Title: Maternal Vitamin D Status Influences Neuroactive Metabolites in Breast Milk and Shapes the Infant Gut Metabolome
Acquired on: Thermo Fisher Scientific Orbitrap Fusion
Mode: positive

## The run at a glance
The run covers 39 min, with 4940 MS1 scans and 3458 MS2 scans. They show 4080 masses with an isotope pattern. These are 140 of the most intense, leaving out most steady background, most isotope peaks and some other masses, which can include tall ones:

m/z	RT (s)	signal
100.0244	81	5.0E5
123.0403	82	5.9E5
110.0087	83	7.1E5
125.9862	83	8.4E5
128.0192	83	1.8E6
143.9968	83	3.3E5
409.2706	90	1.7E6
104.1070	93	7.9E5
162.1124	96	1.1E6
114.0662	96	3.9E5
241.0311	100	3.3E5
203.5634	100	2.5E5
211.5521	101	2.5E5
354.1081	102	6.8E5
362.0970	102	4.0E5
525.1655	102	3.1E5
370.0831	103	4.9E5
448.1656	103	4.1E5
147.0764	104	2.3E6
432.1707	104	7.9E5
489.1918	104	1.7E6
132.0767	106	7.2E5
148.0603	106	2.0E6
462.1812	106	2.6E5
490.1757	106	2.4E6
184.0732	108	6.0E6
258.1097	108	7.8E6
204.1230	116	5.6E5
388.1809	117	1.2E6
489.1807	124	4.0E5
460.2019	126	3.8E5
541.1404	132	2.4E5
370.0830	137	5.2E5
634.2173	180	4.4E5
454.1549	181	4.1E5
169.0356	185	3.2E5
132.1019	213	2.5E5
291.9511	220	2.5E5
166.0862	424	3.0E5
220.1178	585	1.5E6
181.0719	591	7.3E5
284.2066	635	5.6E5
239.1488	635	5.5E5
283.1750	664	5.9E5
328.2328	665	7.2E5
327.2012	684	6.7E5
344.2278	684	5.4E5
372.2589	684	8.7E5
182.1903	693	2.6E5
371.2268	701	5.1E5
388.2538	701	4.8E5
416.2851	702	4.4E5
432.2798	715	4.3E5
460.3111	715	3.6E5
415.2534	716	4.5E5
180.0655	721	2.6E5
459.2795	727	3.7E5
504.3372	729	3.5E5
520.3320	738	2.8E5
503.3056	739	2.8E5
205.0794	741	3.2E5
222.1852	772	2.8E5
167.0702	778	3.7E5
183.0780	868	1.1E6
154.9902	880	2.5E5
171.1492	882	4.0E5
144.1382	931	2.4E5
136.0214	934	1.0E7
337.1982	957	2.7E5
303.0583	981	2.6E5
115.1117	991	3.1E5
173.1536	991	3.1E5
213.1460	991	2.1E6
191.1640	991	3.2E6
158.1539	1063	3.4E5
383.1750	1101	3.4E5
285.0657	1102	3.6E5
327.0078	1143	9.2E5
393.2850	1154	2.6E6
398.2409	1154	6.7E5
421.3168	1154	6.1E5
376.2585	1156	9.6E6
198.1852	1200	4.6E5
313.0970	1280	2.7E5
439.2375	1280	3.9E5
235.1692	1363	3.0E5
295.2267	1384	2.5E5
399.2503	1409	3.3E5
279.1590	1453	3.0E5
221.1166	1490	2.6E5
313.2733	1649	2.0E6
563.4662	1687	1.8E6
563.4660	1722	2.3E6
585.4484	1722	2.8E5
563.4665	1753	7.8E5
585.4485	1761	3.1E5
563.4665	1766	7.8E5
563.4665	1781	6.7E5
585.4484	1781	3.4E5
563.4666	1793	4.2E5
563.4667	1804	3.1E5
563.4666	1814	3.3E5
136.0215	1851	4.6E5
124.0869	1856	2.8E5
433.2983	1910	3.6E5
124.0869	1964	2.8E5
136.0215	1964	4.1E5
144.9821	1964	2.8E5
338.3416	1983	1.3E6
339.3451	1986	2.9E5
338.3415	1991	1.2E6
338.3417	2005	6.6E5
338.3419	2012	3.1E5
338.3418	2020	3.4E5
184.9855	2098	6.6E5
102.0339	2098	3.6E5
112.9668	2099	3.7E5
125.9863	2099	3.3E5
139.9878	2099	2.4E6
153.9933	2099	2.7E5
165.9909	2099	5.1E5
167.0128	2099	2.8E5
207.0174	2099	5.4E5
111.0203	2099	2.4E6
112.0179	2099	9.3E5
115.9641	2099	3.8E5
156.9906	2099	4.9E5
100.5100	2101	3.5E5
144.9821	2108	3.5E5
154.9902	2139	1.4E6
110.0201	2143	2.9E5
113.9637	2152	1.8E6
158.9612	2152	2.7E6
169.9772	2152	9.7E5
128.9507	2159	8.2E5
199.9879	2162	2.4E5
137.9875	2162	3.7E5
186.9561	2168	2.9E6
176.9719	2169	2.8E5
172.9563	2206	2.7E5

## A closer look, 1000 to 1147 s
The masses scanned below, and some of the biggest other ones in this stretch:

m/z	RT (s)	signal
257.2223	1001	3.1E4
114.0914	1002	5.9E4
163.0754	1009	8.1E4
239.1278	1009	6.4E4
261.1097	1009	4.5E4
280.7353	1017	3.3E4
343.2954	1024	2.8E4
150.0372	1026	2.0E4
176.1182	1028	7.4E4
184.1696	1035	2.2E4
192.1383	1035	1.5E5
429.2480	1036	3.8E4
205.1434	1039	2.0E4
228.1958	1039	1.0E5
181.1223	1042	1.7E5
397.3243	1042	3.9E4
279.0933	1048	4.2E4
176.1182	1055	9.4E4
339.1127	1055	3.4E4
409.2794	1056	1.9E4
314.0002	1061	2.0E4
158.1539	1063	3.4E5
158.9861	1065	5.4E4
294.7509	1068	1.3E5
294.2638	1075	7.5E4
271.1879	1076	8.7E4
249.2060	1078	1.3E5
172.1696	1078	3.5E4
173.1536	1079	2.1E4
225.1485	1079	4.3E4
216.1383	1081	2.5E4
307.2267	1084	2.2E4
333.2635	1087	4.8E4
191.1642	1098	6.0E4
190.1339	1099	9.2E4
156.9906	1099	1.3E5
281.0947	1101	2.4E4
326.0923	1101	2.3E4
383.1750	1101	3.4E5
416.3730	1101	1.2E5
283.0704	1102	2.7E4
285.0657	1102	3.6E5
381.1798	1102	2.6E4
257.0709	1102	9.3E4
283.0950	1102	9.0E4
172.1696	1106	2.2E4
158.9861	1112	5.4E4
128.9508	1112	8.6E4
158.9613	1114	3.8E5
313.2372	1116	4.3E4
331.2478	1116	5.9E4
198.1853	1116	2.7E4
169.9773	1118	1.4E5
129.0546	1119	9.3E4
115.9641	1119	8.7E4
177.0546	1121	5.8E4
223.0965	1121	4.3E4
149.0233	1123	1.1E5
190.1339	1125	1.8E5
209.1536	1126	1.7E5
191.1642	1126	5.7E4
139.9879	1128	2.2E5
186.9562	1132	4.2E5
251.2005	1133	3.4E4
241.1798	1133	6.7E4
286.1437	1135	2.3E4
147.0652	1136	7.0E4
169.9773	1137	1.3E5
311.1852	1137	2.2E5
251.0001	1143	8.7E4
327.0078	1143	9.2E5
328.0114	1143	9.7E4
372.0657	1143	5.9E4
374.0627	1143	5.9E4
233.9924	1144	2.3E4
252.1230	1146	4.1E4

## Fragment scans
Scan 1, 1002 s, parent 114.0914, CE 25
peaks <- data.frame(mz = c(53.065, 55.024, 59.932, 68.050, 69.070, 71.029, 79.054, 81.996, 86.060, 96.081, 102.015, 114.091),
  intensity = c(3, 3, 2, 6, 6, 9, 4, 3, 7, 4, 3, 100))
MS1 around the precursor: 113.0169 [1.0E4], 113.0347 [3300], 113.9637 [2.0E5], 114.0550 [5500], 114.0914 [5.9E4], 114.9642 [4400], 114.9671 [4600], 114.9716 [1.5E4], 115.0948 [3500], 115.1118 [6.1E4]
The ion is C6H12NO+. The spectrum may be mixed.
Peak assignments: 68.050 C4H6N+; 69.070 C5H9+; 79.054 C6H7+; 86.060 C4H8NO+; 96.081 C6H10N+; 114.091 C6H12NO+ precursor

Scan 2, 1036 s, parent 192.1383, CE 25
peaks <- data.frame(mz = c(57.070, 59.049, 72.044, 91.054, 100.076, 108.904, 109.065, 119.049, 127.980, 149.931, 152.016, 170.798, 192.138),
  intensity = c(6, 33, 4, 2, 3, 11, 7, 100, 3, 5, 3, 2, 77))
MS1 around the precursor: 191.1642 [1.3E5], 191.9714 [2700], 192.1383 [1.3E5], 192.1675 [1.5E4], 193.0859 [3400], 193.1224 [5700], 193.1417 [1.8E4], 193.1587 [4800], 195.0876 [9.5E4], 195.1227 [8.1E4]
The ion is C12H18NO+. Likely class: Benzene and substituted derivatives.
Peak assignments: 57.070 C4H9+; 59.049 C3H7O+; 109.065 C7H9O+; 119.049 C8H7O+; 192.138 C12H18NO+ precursor

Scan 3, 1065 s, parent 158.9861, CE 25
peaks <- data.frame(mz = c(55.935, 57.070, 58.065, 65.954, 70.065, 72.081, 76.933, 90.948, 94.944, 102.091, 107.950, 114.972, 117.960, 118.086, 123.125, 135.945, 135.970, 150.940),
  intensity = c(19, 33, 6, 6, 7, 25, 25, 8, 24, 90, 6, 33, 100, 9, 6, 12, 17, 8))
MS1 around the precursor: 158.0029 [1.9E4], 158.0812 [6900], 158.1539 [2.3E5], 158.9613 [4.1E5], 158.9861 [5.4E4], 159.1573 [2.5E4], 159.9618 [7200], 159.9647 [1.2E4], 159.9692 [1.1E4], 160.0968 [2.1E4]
Likely inorganic or metal-containing ion. The spectrum may be mixed.

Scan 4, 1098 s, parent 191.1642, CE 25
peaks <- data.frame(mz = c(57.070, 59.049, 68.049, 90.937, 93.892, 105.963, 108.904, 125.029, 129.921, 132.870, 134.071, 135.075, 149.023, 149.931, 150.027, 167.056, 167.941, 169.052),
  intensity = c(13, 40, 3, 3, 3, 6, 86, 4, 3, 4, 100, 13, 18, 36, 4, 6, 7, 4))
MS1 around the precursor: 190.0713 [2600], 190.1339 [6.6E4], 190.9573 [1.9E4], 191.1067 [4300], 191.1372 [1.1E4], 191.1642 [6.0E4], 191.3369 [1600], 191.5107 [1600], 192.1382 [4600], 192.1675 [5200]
Best ion formula, uncertain: C10H23O3+. This spectrum alone may not be enough to confirm it. Much of the strong signal is not assigned to this ion.

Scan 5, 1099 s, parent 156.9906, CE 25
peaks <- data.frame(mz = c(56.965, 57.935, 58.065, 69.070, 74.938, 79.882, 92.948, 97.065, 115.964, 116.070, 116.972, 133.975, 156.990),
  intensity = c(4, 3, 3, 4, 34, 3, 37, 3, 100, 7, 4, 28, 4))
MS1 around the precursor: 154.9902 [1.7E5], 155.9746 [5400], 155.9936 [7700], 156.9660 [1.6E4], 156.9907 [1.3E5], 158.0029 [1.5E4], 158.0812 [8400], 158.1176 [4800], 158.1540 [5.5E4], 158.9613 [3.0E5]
Likely inorganic or metal-containing ion.

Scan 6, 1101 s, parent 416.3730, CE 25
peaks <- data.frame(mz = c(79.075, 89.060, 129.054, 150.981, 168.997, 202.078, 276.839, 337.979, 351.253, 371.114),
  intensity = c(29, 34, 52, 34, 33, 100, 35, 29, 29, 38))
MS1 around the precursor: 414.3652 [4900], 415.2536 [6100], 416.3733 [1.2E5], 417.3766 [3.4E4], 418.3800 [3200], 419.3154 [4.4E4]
Likely formula C24H46O4 ([M+NH4]+, ion C24H50NO4+).

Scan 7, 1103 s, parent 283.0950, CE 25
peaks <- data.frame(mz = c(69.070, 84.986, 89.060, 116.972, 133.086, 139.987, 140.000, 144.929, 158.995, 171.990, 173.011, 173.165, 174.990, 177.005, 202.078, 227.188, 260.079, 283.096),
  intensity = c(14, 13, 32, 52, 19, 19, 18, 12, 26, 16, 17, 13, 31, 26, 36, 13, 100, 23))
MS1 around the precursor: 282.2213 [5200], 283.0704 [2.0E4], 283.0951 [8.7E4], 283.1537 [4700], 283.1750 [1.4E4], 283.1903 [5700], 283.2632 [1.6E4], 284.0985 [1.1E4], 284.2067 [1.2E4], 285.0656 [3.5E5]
Reads as nickel adduct ion (NiC12H21N2O2+).

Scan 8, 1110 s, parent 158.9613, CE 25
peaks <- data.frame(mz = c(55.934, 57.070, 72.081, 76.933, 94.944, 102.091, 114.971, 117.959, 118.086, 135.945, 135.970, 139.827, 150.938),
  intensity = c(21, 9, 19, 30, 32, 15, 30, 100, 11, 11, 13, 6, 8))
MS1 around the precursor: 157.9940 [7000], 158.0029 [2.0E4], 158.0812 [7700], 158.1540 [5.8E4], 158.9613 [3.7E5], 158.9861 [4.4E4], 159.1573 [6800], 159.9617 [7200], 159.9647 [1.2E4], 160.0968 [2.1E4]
Likely salt cluster ion.

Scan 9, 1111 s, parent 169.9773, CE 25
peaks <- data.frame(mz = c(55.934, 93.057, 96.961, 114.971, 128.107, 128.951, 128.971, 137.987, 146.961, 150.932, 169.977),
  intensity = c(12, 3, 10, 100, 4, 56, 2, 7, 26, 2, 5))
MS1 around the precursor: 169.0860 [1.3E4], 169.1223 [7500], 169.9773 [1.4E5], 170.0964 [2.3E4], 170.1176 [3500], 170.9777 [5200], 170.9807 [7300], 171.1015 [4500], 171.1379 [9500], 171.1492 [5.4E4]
Likely inorganic or metal-containing ion.

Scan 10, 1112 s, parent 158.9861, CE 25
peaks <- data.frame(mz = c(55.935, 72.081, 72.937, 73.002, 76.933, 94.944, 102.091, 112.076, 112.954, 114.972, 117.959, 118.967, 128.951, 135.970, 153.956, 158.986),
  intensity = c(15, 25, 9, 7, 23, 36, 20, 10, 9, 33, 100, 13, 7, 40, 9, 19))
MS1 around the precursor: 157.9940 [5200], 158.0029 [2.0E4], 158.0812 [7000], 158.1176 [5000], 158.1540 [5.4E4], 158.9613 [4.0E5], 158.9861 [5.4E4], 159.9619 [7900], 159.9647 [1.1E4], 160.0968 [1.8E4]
Likely inorganic or metal-containing ion. The spectrum may be mixed.

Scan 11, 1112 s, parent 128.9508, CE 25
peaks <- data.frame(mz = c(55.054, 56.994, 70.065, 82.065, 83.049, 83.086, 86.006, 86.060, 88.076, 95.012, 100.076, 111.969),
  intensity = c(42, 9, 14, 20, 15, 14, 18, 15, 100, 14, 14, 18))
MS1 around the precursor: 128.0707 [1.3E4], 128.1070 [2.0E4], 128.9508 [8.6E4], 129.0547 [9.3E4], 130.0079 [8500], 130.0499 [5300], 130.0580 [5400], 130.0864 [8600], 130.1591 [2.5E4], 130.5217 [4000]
Formula: undetermined. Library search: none. The spectrum may be mixed.

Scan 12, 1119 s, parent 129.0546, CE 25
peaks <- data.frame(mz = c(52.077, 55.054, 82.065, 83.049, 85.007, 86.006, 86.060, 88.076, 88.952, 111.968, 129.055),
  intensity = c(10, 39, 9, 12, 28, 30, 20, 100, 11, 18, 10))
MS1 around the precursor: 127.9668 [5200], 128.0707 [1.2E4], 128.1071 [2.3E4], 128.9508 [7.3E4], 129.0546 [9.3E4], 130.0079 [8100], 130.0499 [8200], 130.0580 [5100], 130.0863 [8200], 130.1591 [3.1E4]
The ion is C6H9O3+. Possibly formed in the source. Much of the strong signal is not assigned to this ion.

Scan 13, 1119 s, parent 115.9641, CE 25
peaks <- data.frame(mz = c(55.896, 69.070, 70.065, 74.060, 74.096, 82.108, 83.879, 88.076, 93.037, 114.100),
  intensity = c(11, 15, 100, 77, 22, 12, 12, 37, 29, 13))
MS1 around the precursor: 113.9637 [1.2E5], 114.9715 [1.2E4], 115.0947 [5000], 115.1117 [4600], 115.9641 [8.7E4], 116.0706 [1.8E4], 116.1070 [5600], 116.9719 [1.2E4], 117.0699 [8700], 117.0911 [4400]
Formula: undetermined. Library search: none.

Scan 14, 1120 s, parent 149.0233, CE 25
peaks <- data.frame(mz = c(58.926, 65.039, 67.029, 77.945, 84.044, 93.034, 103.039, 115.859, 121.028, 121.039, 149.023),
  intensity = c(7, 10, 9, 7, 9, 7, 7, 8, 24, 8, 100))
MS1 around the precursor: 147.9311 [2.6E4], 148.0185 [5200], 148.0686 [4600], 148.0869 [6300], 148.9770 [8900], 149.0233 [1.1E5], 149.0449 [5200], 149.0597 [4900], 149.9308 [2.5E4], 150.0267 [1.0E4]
The ion is C8H5O3+.

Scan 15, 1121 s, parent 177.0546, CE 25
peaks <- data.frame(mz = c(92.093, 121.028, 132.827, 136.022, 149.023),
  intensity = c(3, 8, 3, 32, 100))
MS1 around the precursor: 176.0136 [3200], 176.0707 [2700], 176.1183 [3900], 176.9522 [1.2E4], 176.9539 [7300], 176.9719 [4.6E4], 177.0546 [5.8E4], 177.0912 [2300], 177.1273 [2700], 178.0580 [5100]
Likely formula C10H8O3 ([M+H]+, ion C10H9O3+). The spectrum may be mixed.
Chance of each structure: 21% 2,3-dihydrofuro[2,3-g][1,4]benzodioxine, c1cc2cc3c(cc2o1)OCCO3 as [M+H]+; 8% Monoethyl phthalate, CCOC(=O)c1ccccc1C(=O)O as [M+H-H2O]+; 5% spiro[1,3-benzodioxine-2,1'-cyclopropane]-4-one, O=C1OC2(CC2)Oc2ccccc21 as [M+H]+; 66% something else
Peak assignments: 121.028 C7H5O2+; 149.023 C8H5O3+

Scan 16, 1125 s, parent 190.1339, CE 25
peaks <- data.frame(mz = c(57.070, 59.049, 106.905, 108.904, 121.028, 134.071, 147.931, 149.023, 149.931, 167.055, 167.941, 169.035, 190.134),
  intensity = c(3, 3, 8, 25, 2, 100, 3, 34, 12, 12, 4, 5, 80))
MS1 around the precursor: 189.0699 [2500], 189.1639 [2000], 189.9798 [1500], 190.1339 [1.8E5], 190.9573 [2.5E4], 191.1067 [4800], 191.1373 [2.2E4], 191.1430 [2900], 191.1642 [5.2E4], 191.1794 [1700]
Precursor loses C4H8 to 134.071. Low-mass fragments fit 134.071 C7H8N3+. Formula: undetermined. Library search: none.

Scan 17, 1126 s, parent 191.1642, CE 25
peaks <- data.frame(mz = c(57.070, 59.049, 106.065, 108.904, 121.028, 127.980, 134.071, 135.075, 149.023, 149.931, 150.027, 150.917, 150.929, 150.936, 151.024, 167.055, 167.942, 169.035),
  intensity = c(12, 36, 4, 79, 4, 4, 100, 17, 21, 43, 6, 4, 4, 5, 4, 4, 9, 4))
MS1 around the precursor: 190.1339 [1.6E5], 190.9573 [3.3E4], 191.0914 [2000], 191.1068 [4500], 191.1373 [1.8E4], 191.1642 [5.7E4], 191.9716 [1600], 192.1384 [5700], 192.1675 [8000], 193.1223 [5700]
Best ion formula, uncertain: C10H23O3+. This spectrum alone may not be enough to confirm it. Much of the strong signal is not assigned to this ion. The spectrum may be mixed.

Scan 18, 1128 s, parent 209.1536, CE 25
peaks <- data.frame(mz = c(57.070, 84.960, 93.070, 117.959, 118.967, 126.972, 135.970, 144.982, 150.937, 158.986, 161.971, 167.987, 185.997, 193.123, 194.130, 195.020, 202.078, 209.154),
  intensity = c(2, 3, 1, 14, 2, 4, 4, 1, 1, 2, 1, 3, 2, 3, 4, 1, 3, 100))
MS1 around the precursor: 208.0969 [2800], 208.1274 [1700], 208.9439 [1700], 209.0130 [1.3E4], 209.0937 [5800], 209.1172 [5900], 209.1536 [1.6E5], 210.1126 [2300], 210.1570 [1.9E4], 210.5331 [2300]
Best ion formula, uncertain: C13H21O2+. This spectrum alone may not be enough to confirm it.

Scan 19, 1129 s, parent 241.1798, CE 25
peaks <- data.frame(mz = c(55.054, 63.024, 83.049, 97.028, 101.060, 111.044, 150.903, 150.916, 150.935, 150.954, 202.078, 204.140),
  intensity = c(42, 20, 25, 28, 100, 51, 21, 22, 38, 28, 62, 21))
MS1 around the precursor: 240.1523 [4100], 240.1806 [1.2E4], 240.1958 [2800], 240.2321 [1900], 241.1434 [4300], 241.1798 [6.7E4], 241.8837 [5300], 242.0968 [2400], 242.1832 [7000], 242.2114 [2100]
The ion is C14H25O3+. A better scan would help confirm this.
Chance of each structure for C14H26O4 [M+H-H2O]+: 27% dibutyladipate, CCCCOC(=O)CCCCC(=O)OCCCC; 73% something else
Peak assignments: 55.054 C4H7+; 63.024 C5H3+; 83.049 C5H7O+; 97.028 C5H5O2+; 101.060 C5H9O2+; 111.044 C6H7O2+

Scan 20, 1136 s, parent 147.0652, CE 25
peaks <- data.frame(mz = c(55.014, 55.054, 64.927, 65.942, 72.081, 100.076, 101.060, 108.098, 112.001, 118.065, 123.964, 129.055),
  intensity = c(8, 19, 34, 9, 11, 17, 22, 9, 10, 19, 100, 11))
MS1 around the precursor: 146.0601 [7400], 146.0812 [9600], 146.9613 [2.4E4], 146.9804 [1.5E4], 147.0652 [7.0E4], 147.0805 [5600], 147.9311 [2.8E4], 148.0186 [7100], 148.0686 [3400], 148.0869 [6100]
The ion is C6H11O4+. Much of the strong signal is not assigned to this ion.

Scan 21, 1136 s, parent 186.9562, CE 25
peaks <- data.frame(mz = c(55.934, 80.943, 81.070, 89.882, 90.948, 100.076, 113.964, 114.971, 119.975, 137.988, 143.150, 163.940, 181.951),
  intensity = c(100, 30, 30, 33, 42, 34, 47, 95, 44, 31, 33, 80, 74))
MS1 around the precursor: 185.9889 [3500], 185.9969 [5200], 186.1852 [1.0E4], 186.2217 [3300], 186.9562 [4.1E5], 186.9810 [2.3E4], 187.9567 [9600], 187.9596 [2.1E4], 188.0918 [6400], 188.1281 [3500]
Likely inorganic or metal-containing ion.

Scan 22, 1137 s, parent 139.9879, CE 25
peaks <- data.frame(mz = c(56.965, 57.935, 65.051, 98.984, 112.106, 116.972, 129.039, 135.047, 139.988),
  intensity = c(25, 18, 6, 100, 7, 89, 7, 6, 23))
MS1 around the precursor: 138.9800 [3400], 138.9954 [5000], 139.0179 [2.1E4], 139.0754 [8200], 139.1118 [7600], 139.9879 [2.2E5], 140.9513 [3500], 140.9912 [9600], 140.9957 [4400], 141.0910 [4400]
Likely inorganic or metal-containing ion.

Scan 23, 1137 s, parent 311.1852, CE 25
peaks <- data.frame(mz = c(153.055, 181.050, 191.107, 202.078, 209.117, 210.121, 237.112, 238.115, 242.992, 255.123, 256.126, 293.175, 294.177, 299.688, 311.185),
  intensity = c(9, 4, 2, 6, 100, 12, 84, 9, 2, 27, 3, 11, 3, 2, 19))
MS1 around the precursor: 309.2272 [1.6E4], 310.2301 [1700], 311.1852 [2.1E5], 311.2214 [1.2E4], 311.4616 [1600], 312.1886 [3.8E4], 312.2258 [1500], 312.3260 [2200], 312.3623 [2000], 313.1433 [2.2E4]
Best ion formula, uncertain: C17H27O5+.
Peak assignments: 153.055 C8H9O3+; 181.050 C9H9O4+; 209.117 C12H17O3+; 237.112 C13H17O4+; 255.123 C13H19O5+; 293.175 C17H25O4+; 311.185 C17H27O5+ precursor

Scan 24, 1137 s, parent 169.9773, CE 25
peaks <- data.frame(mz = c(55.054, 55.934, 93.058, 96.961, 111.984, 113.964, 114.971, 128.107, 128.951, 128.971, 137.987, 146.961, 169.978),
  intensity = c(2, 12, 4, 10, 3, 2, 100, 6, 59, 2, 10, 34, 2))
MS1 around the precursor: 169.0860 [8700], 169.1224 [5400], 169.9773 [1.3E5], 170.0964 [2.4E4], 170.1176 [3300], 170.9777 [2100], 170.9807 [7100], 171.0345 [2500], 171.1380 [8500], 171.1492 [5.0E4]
Likely inorganic or metal-containing ion.

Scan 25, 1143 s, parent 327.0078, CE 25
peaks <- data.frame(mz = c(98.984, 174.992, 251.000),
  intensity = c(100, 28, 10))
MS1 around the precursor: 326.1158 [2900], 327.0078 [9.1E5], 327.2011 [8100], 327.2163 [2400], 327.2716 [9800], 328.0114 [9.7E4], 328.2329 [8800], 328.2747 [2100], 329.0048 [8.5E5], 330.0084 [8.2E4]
Best ion formula, uncertain: C9H19Cl3O4P+.
Chance of each structure for C9H18Cl3O4P [M+H]+: 19% Tris(2-chloropropyl) phosphate, CC(Cl)COP(=O)(OCC(C)Cl)OCC(C)Cl; 17% Tris(1-chloro-2-propyl)phosphate, CC(CCl)OP(=O)(OC(C)CCl)OC(C)CCl; 6% bis(1-chloropropan-2-yl) 2-chloropropyl phosphate, CC(Cl)COP(=O)(OC(C)CCl)OC(C)CCl; 4% 1-chloropropan-2-yl bis(2-chloropropyl) phosphate, CC(Cl)COP(=O)(OCC(C)Cl)OC(C)CCl; 4% Tris(3-chloropropyl) phosphate, O=P(OCCCCl)(OCCCCl)OCCCCl; 50% something else

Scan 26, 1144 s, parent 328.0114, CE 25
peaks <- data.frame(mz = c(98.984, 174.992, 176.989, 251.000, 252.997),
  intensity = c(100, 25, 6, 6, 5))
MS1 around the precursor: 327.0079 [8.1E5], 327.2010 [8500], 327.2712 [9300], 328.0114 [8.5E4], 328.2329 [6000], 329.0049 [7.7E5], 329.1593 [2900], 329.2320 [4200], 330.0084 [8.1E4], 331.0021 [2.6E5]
Best ion formula, uncertain: C9H19Cl3O4P+. The selected precursor is its M+1 isotope peak.

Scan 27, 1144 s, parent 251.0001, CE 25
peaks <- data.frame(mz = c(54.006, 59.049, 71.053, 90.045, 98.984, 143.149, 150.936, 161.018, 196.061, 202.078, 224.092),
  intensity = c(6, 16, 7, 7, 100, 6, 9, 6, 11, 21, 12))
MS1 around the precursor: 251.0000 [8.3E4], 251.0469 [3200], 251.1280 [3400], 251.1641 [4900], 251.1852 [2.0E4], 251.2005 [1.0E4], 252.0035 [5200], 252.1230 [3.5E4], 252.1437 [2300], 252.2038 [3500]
Likely formula C6H13Cl2O4P ([M+H]+, ion C6H14Cl2O4P+).
Chance of each structure for C6H13Cl2O4P [M+H]+: 45% Bis-(1-chloro-2-propyl) phosphate, CC(CCl)OP(=O)(O)OC(C)CCl; 55% something else
Peak assignments: 59.049 C3H7O+

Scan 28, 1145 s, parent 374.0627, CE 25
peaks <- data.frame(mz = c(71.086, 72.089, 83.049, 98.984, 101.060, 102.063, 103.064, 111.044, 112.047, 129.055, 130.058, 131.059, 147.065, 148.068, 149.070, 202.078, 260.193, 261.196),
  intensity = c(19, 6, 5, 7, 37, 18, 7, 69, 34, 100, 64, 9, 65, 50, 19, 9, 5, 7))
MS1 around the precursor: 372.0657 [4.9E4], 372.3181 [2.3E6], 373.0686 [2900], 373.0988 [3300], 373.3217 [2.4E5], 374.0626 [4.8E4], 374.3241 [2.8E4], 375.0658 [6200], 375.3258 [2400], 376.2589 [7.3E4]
Low-mass fragments fit 129.055 C6H9O3+, 111.044 C6H7O2+, 101.060 C5H9O2+, 83.049 C5H7O+, 71.086 C5H11+. Formula: undetermined. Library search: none. The spectrum may be mixed.

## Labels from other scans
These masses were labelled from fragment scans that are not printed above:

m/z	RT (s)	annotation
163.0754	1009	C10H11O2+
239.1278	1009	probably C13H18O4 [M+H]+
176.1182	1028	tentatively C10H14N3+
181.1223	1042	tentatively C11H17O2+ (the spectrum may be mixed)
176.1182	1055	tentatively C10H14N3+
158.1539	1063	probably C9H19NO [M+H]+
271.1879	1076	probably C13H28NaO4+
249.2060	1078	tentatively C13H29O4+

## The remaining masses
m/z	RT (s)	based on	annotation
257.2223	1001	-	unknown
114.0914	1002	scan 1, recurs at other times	C6H12NO+ (the spectrum may be mixed) (perhaps background, or a peak's tail)
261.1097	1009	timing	probably [M+Na]+ of the molecule that gives 239.1278 (C13H18O4)
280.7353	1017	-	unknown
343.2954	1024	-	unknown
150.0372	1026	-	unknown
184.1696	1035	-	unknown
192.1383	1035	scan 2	C12H18NO+
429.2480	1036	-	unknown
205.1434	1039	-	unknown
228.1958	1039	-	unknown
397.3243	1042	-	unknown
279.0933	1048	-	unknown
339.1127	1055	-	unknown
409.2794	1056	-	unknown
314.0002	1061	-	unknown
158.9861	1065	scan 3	probably an inorganic or metal-containing ion
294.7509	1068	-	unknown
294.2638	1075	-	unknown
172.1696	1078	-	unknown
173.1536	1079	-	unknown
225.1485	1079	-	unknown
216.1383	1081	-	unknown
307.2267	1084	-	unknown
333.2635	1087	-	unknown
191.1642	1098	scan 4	tentatively C10H23O3+ (the spectrum may be mixed)
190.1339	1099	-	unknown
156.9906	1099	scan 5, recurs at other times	probably an inorganic or metal-containing ion (perhaps background, or a peak's tail)
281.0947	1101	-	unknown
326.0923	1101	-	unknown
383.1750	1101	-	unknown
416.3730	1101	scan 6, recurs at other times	probably C24H46O4 [M+NH4]+ (perhaps background, or a peak's tail)
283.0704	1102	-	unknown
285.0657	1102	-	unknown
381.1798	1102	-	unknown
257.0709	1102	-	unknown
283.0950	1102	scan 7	probably a nickel adduct ion
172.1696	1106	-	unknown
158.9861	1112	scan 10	probably an inorganic or metal-containing ion
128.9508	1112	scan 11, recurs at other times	unknown (perhaps background, or a peak's tail)
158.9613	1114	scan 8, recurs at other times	probably a salt cluster ion (perhaps background, or a peak's tail)
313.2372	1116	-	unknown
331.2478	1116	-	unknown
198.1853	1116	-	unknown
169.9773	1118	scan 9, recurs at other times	probably an inorganic or metal-containing ion (perhaps background, or a peak's tail)
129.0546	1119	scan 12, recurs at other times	probably C6H9O3+ (the spectrum may be mixed) (perhaps background, or a peak's tail)
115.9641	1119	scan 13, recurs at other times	unknown (perhaps background, or a peak's tail)
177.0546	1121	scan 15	probably C10H8O3 [M+H]+ (the spectrum may be mixed)
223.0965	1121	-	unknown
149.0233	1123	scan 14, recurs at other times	probably C8H5O3+ (perhaps background, or a peak's tail)
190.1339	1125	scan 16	unknown
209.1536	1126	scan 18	tentatively C13H21O2+
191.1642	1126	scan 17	tentatively C10H23O3+ (the spectrum may be mixed)
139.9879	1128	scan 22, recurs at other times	probably an inorganic or metal-containing ion (perhaps background, or a peak's tail)
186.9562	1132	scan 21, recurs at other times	probably an inorganic or metal-containing ion (perhaps background, or a peak's tail)
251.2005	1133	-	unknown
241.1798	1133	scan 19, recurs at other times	probably C14H25O3+ (perhaps background, or a peak's tail)
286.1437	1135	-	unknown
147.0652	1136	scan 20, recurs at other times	probably C6H11O4+ (the spectrum may be mixed) (perhaps background, or a peak's tail)
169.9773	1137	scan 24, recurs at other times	probably an inorganic or metal-containing ion (perhaps background, or a peak's tail)
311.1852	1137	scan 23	tentatively C17H27O5+
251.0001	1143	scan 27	probably C6H13Cl2O4P [M+H]+
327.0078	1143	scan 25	tentatively C9H19Cl3O4P+
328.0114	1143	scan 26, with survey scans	probably an isotope peak of 327.0078
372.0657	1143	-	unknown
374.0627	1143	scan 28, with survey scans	probably an isotope peak of 372.0657
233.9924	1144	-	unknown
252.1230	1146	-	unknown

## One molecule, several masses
- At 1009 s, 2 masses probably come from one molecule, C13H18O4: 239.1278 [M+H]+ and 261.1097 [M+Na]+.